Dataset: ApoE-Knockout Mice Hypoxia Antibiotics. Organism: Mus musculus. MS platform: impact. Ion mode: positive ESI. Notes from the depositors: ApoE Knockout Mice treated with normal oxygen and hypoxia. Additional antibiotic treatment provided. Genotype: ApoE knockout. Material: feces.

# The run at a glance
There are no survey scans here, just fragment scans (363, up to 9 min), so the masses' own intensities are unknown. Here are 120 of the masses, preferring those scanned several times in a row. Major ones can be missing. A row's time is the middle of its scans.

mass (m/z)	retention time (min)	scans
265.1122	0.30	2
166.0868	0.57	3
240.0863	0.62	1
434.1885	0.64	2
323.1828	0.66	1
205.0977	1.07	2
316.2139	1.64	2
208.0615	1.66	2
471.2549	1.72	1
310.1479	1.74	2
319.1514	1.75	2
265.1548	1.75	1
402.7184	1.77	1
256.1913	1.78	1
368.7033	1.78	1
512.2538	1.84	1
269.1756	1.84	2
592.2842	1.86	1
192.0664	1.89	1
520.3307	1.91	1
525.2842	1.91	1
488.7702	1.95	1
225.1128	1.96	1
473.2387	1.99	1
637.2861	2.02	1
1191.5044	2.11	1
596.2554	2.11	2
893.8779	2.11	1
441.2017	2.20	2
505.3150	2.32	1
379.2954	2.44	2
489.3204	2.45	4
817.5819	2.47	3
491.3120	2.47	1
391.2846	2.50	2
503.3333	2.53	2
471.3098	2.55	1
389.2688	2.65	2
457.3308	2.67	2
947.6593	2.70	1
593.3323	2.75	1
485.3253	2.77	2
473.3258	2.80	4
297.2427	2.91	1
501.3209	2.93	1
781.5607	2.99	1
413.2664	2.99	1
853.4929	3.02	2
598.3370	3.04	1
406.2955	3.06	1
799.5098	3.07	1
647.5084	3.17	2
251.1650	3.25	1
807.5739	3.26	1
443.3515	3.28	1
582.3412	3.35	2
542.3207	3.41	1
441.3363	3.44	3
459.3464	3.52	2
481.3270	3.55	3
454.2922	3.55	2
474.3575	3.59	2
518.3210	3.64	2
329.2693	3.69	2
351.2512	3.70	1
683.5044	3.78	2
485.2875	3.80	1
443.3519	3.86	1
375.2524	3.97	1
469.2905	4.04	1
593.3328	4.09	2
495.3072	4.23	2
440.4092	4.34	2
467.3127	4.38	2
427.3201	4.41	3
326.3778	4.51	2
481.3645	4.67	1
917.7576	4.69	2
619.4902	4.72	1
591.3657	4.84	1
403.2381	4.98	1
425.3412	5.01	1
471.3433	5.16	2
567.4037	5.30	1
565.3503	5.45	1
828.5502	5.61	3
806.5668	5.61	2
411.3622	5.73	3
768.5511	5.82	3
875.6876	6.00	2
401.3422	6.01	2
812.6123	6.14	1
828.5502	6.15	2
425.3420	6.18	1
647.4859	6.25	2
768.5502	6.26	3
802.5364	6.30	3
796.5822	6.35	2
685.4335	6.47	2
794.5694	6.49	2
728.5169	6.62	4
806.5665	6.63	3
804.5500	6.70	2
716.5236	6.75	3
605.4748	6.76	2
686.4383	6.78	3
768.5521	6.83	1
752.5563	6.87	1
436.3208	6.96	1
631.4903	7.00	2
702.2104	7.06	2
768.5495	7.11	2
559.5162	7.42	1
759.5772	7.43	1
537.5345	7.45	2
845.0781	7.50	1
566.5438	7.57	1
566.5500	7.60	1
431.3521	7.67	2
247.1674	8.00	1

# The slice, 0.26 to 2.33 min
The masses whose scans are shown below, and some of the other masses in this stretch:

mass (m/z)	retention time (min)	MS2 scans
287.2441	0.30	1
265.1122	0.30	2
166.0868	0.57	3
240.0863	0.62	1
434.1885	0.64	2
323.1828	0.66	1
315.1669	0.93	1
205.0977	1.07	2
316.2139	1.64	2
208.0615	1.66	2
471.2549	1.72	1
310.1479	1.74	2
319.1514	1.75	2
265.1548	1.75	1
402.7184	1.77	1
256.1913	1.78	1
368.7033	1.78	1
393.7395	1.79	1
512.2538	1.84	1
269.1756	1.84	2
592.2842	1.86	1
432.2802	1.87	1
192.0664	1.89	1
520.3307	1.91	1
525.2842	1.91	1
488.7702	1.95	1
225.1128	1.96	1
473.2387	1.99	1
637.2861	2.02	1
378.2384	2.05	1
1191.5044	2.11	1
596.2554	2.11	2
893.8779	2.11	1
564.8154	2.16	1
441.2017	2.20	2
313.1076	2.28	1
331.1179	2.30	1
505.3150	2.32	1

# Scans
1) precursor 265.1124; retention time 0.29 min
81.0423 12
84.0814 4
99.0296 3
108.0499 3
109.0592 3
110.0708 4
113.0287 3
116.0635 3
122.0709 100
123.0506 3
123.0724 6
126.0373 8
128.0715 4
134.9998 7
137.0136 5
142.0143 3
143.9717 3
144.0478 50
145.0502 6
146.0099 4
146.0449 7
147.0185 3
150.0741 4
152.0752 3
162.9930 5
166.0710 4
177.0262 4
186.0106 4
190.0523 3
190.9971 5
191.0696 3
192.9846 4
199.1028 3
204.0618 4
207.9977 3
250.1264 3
The ion is C12H17N4OS+.
Annotated peaks: 84.0814 C5H10N+ | 110.0708 C5H8N3+ | 122.0709 C6H8N3+ | 126.0373 C6H8NS+ | 144.0478 C6H10NOS+

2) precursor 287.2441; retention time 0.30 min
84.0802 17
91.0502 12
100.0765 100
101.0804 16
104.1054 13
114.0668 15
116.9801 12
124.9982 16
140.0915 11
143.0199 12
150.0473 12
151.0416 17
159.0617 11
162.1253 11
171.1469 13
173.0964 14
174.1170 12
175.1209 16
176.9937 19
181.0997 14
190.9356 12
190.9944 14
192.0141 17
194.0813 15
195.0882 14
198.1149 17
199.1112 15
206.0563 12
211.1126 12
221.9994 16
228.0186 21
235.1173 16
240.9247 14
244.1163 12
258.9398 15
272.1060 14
Low-mass fragments fit 100.0765 C5H10NO+, 84.0802 C5H10N+. No confident formula. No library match.

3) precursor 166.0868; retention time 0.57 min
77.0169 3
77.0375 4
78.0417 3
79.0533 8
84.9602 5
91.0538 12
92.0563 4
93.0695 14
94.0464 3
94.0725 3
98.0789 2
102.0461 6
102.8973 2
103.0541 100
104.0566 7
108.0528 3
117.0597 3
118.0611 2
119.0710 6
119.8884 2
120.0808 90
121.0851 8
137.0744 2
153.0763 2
C9H11NO2, seen as [M+H]+. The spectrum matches Phenylalanine, NC(Cc1ccccc1)C(=O)O (MSI level 2).
Annotated peaks: 79.0533 C6H7+ (*c1ccccc1) | 91.0538 C7H7+ benzyl/tropylium | 93.0695 C7H9+ (*Cc1ccccc1) | 103.0541 C8H7+ | 120.0808 C8H10N+ phenylalanine immonium

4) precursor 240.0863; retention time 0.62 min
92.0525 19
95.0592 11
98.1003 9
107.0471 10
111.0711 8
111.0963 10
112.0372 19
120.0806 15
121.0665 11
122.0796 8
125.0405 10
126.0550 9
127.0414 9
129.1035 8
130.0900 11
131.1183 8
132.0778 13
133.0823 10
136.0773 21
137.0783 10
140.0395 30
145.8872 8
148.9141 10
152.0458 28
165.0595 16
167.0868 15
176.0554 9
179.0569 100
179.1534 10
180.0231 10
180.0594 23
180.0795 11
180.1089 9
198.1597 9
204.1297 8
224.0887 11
Ion formula probably C11H14NO5+.

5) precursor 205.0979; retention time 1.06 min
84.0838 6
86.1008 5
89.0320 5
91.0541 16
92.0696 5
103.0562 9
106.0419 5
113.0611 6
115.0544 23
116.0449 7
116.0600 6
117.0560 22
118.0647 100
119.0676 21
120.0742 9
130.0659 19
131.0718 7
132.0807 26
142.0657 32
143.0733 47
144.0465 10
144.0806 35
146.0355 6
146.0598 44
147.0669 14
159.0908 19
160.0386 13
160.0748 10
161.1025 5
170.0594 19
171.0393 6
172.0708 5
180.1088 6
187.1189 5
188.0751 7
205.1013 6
Tentative: Tryptophan (C11H12N2O2, [M+H]+), C(c1c[nH]c2ccccc12)C(N)C(=O)O, or a close isomer.
Annotated peaks: 91.0541 C7H7+ | 115.0544 C9H7+ | 118.0647 C8H8N+ | 130.0659 C9H8N+ | 132.0807 C9H10N+ | 142.0657 C10H8N+ | 143.0733 C10H9N+• | 144.0806 C10H10N+ | 146.0598 C9H8NO+ | 159.0908 C10H11N2+ | 170.0594 C11H8NO+

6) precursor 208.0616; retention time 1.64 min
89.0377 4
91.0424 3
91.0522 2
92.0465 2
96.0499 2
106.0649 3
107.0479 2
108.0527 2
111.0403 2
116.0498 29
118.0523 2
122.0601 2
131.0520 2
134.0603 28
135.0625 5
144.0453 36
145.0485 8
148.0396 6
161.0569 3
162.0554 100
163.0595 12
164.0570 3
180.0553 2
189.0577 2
C10H10NO4+; most likely C10H9NO4 as [M+H]+. No structure assigned.
Annotated peaks: 116.0498 C8H6N+ | 134.0603 C8H8NO+ | 144.0453 C9H6NO+ | 148.0396 C8H6NO2+ | 162.0554 C9H8NO2+
Possible structures for C10H9NO4 [M+H]+ (probability): 0.14 2-(7-hydroxy-2-oxo-1,3-dihydroindol-3-yl)acetic acid, O=C(O)CC1C(=O)Nc2c(O)cccc21 | 0.05 2-(6-hydroxy-2-oxo-1,3-dihydroindol-3-yl)acetic acid, O=C(O)CC1C(=O)Nc2cc(O)ccc21 | 0.03 2-(5-hydroxy-2-oxo-1,3-dihydroindol-3-yl)acetic acid, O=C(O)CC1C(=O)Nc2ccc(O)cc21 (in silico) | 0.78 not listed

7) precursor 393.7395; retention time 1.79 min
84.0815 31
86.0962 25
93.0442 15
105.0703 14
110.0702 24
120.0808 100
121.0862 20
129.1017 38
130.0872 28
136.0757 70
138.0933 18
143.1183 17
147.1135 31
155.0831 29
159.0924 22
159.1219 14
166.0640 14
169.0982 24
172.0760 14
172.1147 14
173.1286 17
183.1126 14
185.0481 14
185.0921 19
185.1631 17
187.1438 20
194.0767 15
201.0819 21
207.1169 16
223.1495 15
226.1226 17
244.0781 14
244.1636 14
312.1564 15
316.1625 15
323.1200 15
Low-mass fragments fit 143.1183 C7H15N2O+, 130.0872 C6H12NO2+, 120.0808 C8H10N+, 105.0703 C8H9+, 93.0442 C5H5N2+, 86.0962 C5H12N+, 84.0815 C5H10N+. No confident formula. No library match.

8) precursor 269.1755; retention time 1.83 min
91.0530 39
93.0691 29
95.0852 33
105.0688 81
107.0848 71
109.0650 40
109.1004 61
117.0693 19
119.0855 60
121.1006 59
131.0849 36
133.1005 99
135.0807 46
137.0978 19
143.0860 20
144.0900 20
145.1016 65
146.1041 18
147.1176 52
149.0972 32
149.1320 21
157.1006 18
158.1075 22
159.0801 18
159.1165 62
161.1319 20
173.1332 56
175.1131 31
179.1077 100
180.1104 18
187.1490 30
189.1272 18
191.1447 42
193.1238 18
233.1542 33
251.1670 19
The ion is C15H25O4+. Likely class: Prenol lipids.
Annotated peaks: 93.0691 C7H9+ | 95.0852 C7H11+ | 107.0848 C8H11+ | 109.0650 C7H9O+ | 109.1004 C8H13+ | 117.0693 C9H9+ | 119.0855 C9H11+ | 121.1006 C9H13+ | 131.0849 C10H11+ | 133.1005 C10H13+ | 135.0807 C9H11O+ | 143.0860 C11H11+ | 145.1016 C11H13+ | 147.1176 C11H15+ | 149.1320 C11H17+ | 157.1006 C12H13+ | 159.1165 C12H15+ | 161.1319 C12H17+ | 173.1332 C13H17+ | 179.1077 C11H15O2+ | 187.1490 C14H19+ | 189.1272 C13H17O+ | 233.1542 C15H21O2+
Possible structures for C15H24O4 [M+H]+ (probability): 0.06 Deoxydihydro-artemisinin, CC1CCC2C(C)C(O)OC3OC4(C)CCC1C32O4 | 0.04 CC1CCC2C(C)COC3OC4(C)CCC1C32OO4 | 0.90 not listed

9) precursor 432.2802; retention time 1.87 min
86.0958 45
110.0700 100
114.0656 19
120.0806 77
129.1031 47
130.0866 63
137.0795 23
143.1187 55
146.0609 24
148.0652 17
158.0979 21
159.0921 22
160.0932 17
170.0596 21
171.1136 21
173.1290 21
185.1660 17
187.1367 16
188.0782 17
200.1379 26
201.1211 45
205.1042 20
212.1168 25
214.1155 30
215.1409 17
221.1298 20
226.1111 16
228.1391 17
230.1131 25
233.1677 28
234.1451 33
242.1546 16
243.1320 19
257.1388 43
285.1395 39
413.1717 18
The ion is C18H42NO10+. A better scan would help confirm this. Some main peaks are unassigned, so the spectrum may be mixed.

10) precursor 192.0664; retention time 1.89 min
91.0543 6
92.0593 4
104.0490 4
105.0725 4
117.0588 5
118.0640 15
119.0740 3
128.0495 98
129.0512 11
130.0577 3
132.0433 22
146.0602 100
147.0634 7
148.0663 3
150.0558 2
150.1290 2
The ion is C10H10NO3+. This ion alone may not settle the call.
Annotated peaks: 91.0543 C7H7+ | 104.0490 C7H6N+ | 128.0495 C9H6N+ | 146.0602 C9H8NO+

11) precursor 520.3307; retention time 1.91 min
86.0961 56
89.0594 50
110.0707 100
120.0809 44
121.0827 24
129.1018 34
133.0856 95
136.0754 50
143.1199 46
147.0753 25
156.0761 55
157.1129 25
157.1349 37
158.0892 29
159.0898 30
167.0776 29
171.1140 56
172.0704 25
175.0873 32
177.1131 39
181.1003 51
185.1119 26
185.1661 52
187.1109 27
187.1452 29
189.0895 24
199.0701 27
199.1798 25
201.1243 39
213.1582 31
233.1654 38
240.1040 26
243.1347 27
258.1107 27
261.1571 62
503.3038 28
Ion formula probably C22H50NO12+. A better scan would help confirm this. Some main peaks are unassigned, so the spectrum may be mixed.

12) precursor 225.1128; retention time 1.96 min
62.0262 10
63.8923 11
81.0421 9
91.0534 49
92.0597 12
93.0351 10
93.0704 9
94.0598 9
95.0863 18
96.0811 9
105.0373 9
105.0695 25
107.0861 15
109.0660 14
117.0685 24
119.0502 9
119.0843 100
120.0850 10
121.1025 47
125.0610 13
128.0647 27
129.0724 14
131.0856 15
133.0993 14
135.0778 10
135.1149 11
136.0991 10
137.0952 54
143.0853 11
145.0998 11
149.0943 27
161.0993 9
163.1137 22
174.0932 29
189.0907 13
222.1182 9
Ion formula probably C12H17O4+. The call may need more than this one scan.

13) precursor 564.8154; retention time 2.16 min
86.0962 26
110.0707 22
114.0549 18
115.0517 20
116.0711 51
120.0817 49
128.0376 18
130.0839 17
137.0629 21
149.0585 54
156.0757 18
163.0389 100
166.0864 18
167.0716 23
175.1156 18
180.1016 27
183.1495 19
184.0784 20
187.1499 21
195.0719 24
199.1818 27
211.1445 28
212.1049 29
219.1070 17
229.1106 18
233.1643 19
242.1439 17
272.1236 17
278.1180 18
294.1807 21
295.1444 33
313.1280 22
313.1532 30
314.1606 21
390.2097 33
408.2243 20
Low-mass fragments fit 120.0817 C8H10N+, 116.0711 C5H10NO2+, 114.0549 C5H8NO2+, 110.0707 C5H8N3+, 86.0962 C5H12N+. No confident formula. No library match.

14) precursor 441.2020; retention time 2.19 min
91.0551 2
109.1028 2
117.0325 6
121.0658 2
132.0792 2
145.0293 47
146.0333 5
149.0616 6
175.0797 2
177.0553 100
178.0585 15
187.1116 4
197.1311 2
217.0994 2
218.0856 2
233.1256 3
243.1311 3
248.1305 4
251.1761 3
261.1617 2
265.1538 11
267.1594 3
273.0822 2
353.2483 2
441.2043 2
Formula C24H28N2O6, ion [M+H]+. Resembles Diferuloyl putrescine (COc1cc(C=CC(=O)NCCCCNC(=O)C=Cc2ccc(O)c(OC)c2)ccc1O) but not peak for peak; possibly an isomer.
Annotated peaks: 145.0293 C9H5O2+ | 177.0553 C10H9O3+ | 265.1538 C14H21N2O3+ | 441.2043 C24H29N2O6+ precursor

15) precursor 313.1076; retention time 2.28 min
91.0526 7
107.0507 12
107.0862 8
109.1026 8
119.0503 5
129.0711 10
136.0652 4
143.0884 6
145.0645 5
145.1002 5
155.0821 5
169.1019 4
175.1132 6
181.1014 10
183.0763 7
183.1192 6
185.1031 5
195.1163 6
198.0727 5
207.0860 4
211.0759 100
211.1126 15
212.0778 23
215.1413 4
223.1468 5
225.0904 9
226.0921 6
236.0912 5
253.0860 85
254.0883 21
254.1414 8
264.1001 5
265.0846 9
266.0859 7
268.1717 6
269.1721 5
The ion is C18H17O5+.
Annotated peaks: 107.0862 C8H11+ | 145.0645 C10H9O+ | 145.1002 C11H13+ | 169.1019 C13H13+ | 181.1014 C14H13+ | 195.1163 C15H15+ | 211.0759 C14H11O2+ | 211.1126 C15H15O+ | 225.0904 C15H13O2+ | 253.0860 C16H13O3+ | 265.0846 C17H13O3+

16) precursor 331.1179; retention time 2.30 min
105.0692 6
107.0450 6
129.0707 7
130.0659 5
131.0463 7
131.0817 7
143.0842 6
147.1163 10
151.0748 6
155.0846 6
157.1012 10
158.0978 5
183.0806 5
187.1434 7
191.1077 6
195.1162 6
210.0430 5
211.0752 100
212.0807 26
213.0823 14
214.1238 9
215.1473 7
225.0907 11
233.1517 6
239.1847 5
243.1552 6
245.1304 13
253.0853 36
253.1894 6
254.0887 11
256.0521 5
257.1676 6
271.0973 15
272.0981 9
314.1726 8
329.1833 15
Ion formula probably C18H19O6+.
Annotated peaks: 105.0692 C8H9+ | 129.0707 C10H9+ | 147.1163 C11H15+ | 151.0748 C9H11O2+ | 155.0846 C12H11+ | 157.1012 C12H13+ | 183.0806 C13H11O+ | 191.1077 C12H15O2+ | 195.1162 C15H15+ | 211.0752 C14H11O2+ | 225.0907 C15H13O2+ | 253.0853 C16H13O3+ | 271.0973 C16H15O4+

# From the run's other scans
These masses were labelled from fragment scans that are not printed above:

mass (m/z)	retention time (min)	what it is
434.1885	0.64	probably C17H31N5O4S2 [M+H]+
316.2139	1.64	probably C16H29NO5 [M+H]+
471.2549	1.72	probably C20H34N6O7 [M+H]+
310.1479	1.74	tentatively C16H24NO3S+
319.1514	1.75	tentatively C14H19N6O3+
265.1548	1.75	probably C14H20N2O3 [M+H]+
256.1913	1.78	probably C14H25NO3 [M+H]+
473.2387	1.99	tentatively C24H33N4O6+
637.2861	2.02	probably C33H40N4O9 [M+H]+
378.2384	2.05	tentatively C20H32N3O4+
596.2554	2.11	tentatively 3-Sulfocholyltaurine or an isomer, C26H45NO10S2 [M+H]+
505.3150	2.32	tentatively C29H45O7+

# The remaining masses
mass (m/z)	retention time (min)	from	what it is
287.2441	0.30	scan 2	not assigned
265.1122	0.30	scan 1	C12H17N4OS+
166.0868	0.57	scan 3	putatively Phenylalanine, C9H11NO2 [M+H]+
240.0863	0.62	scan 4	tentatively C11H14NO5+
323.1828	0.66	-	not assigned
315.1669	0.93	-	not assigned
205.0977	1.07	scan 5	tentatively Tryptophan or an isomer, C11H12N2O2 [M+H]+
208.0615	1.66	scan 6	probably C10H9NO4 [M+H]+
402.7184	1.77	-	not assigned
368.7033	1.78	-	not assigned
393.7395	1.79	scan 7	not assigned
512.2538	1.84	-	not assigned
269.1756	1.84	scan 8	C15H25O4+
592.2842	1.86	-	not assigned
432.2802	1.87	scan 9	probably C18H42NO10+ (the spectrum may be mixed)
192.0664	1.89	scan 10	probably C10H10NO3+
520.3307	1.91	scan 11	tentatively C22H50NO12+ (the spectrum may be mixed)
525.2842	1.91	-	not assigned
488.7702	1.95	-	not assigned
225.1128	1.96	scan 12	tentatively C12H17O4+
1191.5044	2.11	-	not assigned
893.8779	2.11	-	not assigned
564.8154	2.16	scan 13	not assigned
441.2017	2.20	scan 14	tentatively Diferuloyl putrescine or an isomer, C24H28N2O6 [M+H]+
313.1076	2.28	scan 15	C18H17O5+
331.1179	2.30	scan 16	tentatively C18H19O6+